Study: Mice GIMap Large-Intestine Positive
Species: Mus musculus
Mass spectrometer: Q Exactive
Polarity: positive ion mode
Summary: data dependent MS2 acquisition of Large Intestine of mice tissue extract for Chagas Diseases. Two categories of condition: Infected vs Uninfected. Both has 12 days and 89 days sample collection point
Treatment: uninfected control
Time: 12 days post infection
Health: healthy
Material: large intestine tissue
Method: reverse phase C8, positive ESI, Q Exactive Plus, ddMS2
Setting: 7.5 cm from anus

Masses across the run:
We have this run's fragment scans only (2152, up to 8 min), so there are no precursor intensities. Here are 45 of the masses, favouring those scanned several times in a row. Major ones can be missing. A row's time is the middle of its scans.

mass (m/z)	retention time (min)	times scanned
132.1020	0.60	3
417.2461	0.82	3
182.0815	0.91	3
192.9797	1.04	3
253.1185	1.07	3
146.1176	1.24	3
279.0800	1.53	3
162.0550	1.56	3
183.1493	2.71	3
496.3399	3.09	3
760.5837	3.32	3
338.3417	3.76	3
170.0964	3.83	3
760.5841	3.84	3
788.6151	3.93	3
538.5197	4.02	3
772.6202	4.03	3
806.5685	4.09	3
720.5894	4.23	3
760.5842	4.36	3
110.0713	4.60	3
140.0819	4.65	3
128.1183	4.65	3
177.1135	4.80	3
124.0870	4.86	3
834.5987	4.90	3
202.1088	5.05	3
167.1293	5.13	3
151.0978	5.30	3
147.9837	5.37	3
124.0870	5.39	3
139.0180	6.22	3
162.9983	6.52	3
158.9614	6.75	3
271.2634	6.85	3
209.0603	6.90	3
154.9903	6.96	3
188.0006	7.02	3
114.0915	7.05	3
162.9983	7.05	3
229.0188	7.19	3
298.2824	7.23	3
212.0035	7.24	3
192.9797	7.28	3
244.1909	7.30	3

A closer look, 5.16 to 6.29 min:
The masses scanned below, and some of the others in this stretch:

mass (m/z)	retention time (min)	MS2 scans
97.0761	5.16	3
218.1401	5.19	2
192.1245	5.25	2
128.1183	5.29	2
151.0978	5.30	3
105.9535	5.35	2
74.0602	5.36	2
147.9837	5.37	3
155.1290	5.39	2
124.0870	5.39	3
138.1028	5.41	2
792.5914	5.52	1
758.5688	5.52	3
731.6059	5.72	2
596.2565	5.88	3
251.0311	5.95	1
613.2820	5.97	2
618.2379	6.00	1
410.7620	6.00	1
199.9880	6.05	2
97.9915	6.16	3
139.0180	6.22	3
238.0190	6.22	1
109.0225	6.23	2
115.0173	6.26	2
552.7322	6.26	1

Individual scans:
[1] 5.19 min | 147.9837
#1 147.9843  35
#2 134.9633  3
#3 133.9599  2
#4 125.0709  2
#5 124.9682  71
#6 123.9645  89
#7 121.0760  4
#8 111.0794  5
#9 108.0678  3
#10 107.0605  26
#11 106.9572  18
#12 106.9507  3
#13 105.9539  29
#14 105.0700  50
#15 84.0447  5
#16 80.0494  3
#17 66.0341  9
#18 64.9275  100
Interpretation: Reads as inorganic or metal-containing ion.

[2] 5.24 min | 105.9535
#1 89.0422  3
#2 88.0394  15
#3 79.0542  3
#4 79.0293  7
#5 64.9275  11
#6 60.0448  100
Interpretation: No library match. No confident formula.

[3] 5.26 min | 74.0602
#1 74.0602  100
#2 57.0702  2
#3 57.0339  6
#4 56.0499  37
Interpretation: [M+H]+ of C3H7NO; best candidate, uncertain: Aminoacetone, CC(=O)CN.
Chance of each structure for C3H7NO [M+H]+:
  Aminoacetone, CC(=O)CN: 0.52
  none of these: 0.48
Annotated peaks:
  56.0499 C3H6N+
  57.0339 C3H5O+
  74.0602 C3H8NO+ (precursor)

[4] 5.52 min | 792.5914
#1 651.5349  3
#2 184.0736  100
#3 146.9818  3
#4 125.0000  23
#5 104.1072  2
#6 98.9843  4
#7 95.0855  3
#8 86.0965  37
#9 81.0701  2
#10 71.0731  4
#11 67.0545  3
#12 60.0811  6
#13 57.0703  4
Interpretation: [M+H]+ of PC O-38:6, C46H82NO7P.
Annotated peaks:
  60.0811 C3H10N+
  86.0965 C5H12N+
  125.0000 C2H6O4P+
  184.0736 C5H15NO4P+

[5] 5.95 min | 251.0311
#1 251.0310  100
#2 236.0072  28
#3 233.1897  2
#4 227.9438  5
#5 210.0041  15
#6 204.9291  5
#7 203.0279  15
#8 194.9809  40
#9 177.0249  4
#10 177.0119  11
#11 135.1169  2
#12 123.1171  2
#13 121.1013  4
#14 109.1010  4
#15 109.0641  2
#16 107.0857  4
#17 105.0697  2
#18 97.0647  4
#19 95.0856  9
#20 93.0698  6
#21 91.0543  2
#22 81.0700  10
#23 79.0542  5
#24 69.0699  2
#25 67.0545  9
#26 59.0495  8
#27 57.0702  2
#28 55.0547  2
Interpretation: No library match. Ranked ion formulas (unconfirmed): C11H11N2OS2+ 0.83. The first would be C11H10N2OS2 as [M+H]+. If C11H11N2OS2+: peaks explained: 210.0041 C9H8NOS2+, 203.0279 C10H7N2OS+, 177.0119 C8H5N2OS+, 109.0641 C7H9O+, 105.0697 C8H9+, 93.0698 C7H9+, 91.0543 C7H7+, 79.0542 C6H7+, 67.0545 C5H7+, 59.0495 C3H7O+, 55.0547 C4H7+. Losses from the precursor: CH4S to 203.0279.

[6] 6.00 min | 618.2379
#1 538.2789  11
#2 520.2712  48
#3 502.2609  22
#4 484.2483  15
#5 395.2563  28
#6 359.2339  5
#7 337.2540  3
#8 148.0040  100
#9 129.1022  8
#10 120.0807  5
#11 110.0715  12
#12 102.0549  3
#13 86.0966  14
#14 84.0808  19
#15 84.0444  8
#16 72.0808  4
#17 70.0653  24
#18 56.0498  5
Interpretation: Ion C26H45NNaO10S2+, likely [M+Na]+ of C26H45NO10S2; structure open. Likely class: Steroids and steroid derivatives.
Chance of each structure for C26H45NO10S2 [M+Na]+:
  3-Sulfocholyltaurine, CC(CCC(=O)NCCS(=O)(=O)O)C1CCC2C3C(O)CC4CC(OS(=O)(=O)O)CCC4(C)C3CC(O)C12C: 0.08
  CC(CCC(=O)NCCS(=O)(=O)O)C1CCC2C3C(OS(=O)(=O)O)C(O)C4CC(O)CCC4(C)C3CCC12C: 0.03
  none of these: 0.89
Annotated peaks:
  56.0498 C3H6N+
  70.0653 C4H8N+
  72.0808 C4H10N+
  84.0444 C4H6NO+
  84.0808 C5H10N+
  86.0966 C5H12N+
  120.0807 C8H10N+
  502.2609 C22H41NNaO10+
  520.2712 C26H43NNaO6S+

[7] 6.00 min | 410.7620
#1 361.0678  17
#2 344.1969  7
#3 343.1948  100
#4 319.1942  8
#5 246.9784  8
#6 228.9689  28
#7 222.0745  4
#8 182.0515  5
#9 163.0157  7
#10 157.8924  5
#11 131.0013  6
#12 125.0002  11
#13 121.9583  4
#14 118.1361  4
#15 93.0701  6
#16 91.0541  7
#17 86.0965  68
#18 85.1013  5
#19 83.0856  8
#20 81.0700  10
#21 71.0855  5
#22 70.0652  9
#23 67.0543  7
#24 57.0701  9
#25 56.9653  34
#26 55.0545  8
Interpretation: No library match. No confident formula. Small ions: 93.0701 C7H9+, 91.0541 C7H7+, 86.0965 C5H12N+, 85.1013 C6H13+, 83.0856 C6H11+, 81.0700 C6H9+, 71.0855 C5H11+, 70.0652 C4H8N+, 67.0543 C5H7+, 57.0701 C4H9+, 55.0545 C4H7+. Often a marker: 86.0965 (leucine or isoleucine immonium); isomers are possible.

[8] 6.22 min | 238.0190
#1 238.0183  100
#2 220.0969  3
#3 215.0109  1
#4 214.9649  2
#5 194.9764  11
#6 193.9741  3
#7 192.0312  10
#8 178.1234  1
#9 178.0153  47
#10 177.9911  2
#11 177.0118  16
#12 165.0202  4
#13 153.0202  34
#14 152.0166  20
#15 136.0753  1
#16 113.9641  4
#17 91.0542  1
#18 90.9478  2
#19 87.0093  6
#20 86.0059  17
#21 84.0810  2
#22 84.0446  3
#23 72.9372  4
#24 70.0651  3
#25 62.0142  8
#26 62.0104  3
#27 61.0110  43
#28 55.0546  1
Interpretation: The ion is C10H9N2OS2+. The selected precursor is its M+1 isotope peak.

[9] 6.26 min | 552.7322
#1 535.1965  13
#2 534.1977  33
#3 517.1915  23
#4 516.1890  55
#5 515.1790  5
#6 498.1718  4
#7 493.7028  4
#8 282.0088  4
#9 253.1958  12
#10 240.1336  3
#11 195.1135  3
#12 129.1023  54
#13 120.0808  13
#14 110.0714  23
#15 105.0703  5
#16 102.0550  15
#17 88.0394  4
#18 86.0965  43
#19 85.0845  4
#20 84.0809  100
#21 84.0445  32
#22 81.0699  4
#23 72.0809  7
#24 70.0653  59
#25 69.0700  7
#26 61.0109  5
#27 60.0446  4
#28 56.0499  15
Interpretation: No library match. No confident formula. Small ions: 129.1023 C6H13N2O+, 120.0808 C8H10N+, 110.0714 C5H8N3+, 102.0550 C4H8NO2+, 86.0965 C5H12N+, 84.0809 C5H10N+, 84.0445 C4H6NO+, 72.0809 C4H10N+, 70.0653 C4H8N+, 69.0700 C5H9+, 56.0499 C3H6N+. Often a marker: 110.0714 (histidine immonium), 86.0965 (leucine or isoleucine immonium), 84.0809 (lysine or pipecolate immonium); isomers are possible.

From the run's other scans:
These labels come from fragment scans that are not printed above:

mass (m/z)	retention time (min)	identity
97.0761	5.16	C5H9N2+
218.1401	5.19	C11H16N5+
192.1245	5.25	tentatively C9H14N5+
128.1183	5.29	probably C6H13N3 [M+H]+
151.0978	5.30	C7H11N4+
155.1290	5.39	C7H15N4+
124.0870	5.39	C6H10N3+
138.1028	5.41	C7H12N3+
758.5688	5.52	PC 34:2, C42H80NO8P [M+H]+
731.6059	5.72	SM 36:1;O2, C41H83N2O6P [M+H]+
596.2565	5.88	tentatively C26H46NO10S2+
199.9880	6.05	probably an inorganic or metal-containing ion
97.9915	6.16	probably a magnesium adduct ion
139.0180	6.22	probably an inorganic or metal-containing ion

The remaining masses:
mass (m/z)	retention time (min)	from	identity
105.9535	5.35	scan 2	unassigned
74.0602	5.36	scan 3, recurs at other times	tentatively Aminoacetone, C3H7NO [M+H]+ (perhaps background, or a peak's tail)
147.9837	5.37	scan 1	probably an inorganic or metal-containing ion
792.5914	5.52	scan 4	PC O-38:6, C46H82NO7P [M+H]+
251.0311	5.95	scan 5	unassigned
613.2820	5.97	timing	probably [M+NH4]+ of the molecule that gives 618.2379 (C26H45NO10S2)
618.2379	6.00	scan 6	probably C26H45NO10S2 [M+Na]+
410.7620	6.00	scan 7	unassigned
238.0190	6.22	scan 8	perhaps an isotope peak of C10H9N2OS2+
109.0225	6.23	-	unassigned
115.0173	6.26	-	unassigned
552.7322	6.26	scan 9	unassigned

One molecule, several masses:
- At 6.00 min, 2 masses probably come from one molecule, C26H45NO10S2: 618.2379 [M+Na]+ and 613.2820 [M+NH4]+.